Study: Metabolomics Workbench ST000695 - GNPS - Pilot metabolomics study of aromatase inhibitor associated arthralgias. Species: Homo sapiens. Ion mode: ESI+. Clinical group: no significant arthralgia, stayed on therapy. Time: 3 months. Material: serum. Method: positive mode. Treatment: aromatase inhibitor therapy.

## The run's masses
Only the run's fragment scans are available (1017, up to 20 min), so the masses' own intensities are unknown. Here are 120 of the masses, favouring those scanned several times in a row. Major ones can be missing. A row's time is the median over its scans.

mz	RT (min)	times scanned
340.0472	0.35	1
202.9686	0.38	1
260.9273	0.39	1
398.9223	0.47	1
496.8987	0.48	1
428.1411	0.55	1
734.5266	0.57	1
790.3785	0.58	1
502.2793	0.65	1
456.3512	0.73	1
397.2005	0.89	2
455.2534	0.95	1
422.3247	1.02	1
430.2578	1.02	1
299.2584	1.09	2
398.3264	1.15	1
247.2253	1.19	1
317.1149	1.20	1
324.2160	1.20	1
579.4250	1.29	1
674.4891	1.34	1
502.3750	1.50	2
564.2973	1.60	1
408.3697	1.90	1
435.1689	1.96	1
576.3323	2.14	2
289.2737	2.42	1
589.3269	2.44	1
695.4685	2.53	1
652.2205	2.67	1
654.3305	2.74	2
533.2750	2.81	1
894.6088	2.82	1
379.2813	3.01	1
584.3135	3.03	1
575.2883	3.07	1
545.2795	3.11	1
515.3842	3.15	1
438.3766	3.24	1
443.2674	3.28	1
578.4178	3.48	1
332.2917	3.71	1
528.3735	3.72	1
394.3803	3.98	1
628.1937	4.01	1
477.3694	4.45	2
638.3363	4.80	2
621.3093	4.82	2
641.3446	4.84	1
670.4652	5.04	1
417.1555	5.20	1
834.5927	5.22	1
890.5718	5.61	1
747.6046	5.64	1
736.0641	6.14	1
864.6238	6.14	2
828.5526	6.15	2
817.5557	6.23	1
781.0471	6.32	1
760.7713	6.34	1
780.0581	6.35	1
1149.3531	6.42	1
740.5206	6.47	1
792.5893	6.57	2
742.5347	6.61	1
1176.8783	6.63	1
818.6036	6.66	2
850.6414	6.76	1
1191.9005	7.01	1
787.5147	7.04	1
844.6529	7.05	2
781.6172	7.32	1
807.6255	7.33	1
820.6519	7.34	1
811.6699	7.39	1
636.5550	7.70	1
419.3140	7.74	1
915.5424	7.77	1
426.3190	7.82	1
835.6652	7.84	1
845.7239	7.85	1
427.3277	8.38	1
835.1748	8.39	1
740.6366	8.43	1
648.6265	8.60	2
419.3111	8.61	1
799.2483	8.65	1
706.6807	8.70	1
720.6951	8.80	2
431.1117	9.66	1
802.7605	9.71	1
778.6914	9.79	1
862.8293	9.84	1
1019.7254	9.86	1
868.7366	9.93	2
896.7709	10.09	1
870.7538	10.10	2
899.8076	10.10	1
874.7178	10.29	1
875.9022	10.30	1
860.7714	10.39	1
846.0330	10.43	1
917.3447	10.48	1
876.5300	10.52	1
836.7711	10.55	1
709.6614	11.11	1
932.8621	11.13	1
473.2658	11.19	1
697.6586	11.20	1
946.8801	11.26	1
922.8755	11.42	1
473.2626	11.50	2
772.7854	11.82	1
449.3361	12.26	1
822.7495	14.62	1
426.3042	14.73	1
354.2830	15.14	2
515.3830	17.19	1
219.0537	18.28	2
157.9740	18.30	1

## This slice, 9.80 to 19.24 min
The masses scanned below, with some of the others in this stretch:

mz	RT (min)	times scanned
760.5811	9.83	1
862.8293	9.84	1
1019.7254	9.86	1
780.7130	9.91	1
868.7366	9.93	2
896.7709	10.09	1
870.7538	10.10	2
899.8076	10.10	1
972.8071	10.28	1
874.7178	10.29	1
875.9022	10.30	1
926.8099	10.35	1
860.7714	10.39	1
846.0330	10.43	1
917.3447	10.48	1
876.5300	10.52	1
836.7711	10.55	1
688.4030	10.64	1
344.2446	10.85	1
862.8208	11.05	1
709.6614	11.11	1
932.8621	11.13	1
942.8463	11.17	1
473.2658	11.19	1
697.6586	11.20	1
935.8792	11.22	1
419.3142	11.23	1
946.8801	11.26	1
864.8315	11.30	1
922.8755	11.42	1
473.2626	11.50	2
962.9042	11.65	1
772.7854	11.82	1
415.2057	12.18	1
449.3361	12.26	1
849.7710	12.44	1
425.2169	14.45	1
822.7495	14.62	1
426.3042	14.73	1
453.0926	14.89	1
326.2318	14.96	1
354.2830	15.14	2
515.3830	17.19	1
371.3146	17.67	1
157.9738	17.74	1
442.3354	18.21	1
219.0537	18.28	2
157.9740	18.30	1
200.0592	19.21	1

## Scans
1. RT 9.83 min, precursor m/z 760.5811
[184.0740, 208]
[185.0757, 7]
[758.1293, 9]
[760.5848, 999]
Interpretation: C42H83NO8P+; most likely C42H82NO8P as [M+H]+. No structure assigned.
Assigned peaks: 184.0740 = C5H15NO4P+ | 760.5848 = precursor

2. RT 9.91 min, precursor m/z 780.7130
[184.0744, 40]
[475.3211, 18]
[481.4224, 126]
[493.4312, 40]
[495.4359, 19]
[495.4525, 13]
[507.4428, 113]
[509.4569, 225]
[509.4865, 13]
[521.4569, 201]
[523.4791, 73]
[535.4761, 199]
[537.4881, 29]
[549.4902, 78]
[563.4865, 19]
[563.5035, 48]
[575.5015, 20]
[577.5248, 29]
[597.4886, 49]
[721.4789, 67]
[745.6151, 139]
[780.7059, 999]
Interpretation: Tentative composition C48H94NO6+.
Assigned peaks: 507.4428 = C32H59O4+ | 509.4569 = C32H61O4+ | 521.4569 = C33H61O4+ | 535.4761 = C34H63O4+ | 537.4881 = C34H65O4+ | 549.4902 = C35H65O4+ | 563.5035 = C36H67O4+ | 577.5248 = C37H69O4+ | 780.7059 = precursor

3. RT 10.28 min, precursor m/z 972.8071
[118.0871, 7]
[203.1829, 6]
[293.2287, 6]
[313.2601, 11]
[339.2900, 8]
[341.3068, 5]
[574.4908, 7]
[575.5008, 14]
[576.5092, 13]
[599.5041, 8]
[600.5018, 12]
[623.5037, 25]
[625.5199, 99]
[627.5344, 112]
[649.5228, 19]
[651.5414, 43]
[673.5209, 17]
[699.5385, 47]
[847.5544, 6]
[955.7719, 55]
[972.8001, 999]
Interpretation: The ion is C63H106NO6+. Class: Glycerolipids.
Assigned peaks: 293.2287 = C22H29+ | 339.2900 = C21H39O3+ | 341.3068 = C21H41O3+ | 576.5092 = C37H68O4+• | 599.5041 = C39H67O4+ | 600.5018 = C38H66NO4+ | 623.5037 = C41H67O4+ | 625.5199 = C41H69O4+ | 627.5344 = C41H71O4+ | 649.5228 = C43H69O4+ | 673.5209 = C45H69O4+ | 699.5385 = C47H71O4+ | 955.7719 = C63H103O6+ loss of NH3 | 972.8001 = precursor

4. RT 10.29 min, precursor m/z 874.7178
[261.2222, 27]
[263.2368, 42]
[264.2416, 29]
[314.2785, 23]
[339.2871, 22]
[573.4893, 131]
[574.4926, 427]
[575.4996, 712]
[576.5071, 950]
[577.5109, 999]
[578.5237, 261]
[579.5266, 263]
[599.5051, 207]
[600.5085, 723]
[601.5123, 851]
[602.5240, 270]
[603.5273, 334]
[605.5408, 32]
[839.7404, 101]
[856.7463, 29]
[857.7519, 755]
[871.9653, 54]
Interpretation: Tentative composition C53H96NO8+. The call may need more than this one scan.

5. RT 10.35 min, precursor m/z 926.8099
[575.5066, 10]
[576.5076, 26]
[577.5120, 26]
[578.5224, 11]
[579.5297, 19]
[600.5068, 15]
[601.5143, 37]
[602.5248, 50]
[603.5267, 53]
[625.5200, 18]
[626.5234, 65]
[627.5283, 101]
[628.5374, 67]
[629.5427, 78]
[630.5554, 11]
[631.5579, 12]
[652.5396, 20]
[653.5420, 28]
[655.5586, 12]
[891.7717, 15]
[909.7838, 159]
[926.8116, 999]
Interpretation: The ion is C59H106NO6+. What was isolated is the M+2 isotope of that ion.

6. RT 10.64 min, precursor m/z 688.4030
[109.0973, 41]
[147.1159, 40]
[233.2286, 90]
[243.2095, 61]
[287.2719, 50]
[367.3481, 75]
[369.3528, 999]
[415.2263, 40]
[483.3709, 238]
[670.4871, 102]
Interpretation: Candidate ion formulas, none certain: C36H59NNaO10+, score 0.12.

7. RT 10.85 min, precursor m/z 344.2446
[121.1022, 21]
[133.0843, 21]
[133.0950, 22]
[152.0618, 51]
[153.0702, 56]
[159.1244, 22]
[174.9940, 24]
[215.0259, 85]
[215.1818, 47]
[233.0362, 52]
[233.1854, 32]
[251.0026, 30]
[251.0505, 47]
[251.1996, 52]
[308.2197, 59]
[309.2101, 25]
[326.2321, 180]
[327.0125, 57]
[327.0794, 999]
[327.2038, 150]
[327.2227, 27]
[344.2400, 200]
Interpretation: Tentative composition C18H34NO5+. The call may need more than this one scan. Much of the strong signal is not assigned to this ion.

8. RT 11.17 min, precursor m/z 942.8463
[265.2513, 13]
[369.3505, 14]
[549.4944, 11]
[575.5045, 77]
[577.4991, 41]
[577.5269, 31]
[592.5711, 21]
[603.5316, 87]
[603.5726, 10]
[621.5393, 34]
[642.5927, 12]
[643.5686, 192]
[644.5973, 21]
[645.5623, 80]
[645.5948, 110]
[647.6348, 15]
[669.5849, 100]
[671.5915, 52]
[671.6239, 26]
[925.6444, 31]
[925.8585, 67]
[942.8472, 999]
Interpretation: The ion is C60H112NO6+.
Assigned peaks: 369.3505 = C27H45+ | 575.5045 = C37H67O4+ | 592.5711 = C38H74NO3+ | 603.5726 = C40H75O3+ | 643.5686 = C42H75O4+ | 647.6348 = C43H83O3+ | 669.5849 = C44H77O4+ | 671.5915 = C43H77NO4+• | 942.8472 = precursor

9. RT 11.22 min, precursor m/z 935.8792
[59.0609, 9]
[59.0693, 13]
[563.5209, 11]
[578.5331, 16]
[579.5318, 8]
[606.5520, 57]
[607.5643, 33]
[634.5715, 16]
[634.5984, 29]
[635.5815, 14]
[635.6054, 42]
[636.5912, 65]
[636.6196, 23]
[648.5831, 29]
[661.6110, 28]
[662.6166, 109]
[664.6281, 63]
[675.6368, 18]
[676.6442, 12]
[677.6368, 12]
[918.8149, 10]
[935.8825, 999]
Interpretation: Tentative composition C58H115N2O6+. This ion alone may not settle the call.

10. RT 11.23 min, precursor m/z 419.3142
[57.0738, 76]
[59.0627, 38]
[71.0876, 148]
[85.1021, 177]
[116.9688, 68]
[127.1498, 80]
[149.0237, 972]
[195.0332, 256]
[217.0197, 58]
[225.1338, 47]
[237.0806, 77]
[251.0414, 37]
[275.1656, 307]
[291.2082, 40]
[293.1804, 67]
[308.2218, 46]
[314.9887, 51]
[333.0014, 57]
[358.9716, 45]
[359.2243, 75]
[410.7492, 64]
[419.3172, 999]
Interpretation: C26H43O4+; most likely C26H42O4 as [M+H]+. No structure assigned.
Assigned peaks: 85.1021 = C6H13+ | 149.0237 = C8H5O3+ | 275.1656 = C17H23O3+ loss of C9H20O | 419.3172 = precursor
Chance of each structure for C26H42O4 [M+H]+: Diisononyl phthalate, CC(C)CCCCCCOC(=O)c1ccccc1C(=O)OCCCCCCC(C)C 0.28 | bis(4,5-dimethylheptyl) benzene-1,2-dicarboxylate, CCC(C)C(C)CCCOC(=O)c1ccccc1C(=O)OCCCC(C)C(C)CC 0.07 | bis(4,6-dimethylheptyl) benzene-1,2-dicarboxylate, CC(C)CC(C)CCCOC(=O)c1ccccc1C(=O)OCCCC(C)CC(C)C 0.07 | CCCCC(C)CCCOC(=O)c1ccccc1C(=O)OCCCCCCC(C)C 0.07 | bis(4,5,5-trimethylhexyl) benzene-1,2-dicarboxylate, CC(CCCOC(=O)c1ccccc1C(=O)OCCCC(C)C(C)(C)C)C(C)(C)C 0.05 | something else 0.46

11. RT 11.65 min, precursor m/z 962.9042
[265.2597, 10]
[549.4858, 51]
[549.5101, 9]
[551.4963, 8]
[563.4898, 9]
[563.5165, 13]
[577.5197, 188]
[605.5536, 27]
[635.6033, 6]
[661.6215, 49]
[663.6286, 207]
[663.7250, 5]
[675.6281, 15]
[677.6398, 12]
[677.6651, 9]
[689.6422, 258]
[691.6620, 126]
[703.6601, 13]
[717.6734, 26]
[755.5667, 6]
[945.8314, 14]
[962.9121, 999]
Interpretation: Tentative composition C61H120NO6+.
Assigned peaks: 549.4858 = C35H65O4+ | 577.5197 = C37H69O4+ | 605.5536 = C39H73O4+ | 663.6286 = C43H83O4+ | 675.6281 = C44H83O4+ | 689.6422 = C45H85O4+ | 691.6620 = C45H87O4+ | 703.6601 = C46H87O4+ | 717.6734 = C47H89O4+ | 962.9121 = precursor

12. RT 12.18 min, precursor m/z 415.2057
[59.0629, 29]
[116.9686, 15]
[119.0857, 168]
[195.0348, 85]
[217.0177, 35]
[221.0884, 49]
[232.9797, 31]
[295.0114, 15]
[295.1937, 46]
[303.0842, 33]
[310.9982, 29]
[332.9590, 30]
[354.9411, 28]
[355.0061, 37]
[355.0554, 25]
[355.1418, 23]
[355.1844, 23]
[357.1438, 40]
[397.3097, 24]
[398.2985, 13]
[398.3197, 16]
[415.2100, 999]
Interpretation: Neutral losses: C2H4O2 to 355.1844. Fragments with one fitting formula: 119.0857 C9H11+.

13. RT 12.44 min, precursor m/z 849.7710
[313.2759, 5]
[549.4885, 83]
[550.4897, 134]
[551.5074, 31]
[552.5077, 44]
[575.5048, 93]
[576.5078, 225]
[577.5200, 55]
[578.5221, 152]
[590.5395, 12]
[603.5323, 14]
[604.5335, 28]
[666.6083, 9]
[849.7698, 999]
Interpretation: Tentative composition C53H102NO6+. What was isolated is the M+1 isotope of that ion.

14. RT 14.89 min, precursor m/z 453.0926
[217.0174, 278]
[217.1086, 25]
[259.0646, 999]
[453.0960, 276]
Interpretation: Candidate ion formulas, none certain: C17H22N2NaO9S+, score 0.16.

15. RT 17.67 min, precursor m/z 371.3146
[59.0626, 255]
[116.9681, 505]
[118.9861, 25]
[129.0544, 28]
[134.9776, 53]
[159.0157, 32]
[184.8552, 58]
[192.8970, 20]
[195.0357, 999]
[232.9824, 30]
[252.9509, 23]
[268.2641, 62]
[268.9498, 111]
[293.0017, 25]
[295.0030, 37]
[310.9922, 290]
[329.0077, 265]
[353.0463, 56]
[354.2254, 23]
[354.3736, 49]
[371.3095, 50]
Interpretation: Tentative composition C22H43O4+. The call may need more than this one scan. Much of the strong signal is not assigned to this ion.

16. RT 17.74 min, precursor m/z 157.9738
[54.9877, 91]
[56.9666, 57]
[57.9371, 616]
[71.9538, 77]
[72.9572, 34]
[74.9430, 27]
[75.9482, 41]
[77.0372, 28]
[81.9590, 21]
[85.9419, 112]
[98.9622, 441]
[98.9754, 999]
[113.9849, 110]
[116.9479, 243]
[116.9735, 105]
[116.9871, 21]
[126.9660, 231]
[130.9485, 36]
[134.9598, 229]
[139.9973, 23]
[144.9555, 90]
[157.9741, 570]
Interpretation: Reads as inorganic or metal-containing ion.

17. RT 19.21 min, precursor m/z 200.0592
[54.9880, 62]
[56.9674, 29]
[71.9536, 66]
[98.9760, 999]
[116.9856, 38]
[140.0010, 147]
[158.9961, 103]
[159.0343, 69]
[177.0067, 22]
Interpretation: Reads as calcium adduct ion (CaC7H14NO3+).

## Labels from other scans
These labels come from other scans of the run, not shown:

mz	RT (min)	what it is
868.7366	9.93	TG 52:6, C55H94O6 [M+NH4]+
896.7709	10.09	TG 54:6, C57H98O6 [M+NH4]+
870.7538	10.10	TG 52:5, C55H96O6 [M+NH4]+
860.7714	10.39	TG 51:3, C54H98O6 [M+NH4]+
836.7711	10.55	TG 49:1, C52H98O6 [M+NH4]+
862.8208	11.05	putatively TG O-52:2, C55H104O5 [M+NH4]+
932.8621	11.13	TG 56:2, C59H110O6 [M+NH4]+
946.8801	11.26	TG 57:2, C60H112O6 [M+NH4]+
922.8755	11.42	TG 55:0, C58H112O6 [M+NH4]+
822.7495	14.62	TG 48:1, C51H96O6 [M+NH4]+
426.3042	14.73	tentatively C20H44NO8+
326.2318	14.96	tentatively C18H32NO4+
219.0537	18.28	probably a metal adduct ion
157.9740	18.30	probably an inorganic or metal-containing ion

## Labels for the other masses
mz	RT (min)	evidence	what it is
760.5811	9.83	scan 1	probably C42H82NO8P [M+H]+
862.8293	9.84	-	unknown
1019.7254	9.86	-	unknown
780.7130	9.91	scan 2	tentatively C48H94NO6+
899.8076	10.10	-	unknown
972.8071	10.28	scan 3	C63H106NO6+
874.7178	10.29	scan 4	tentatively C53H96NO8+
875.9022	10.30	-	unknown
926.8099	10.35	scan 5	perhaps an isotope peak of C59H106NO6+
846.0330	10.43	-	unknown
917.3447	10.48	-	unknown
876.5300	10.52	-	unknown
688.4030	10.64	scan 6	unknown
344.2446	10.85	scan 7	tentatively C18H34NO5+ (the spectrum may be mixed)
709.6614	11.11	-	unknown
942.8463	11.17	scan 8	C60H112NO6+
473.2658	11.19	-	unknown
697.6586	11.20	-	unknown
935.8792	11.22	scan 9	tentatively C58H115N2O6+
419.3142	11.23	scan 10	probably C26H42O4 [M+H]+
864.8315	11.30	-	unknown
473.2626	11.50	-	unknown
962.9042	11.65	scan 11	tentatively C61H120NO6+
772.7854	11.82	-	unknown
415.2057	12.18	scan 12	unknown
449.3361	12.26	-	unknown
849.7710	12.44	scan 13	perhaps an isotope peak of C53H102NO6+
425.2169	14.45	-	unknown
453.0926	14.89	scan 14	unknown
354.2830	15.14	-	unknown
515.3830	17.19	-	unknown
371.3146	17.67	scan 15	tentatively C22H43O4+ (the spectrum may be mixed)
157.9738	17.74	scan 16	probably an inorganic or metal-containing ion
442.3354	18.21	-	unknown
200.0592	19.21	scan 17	probably a calcium adduct ion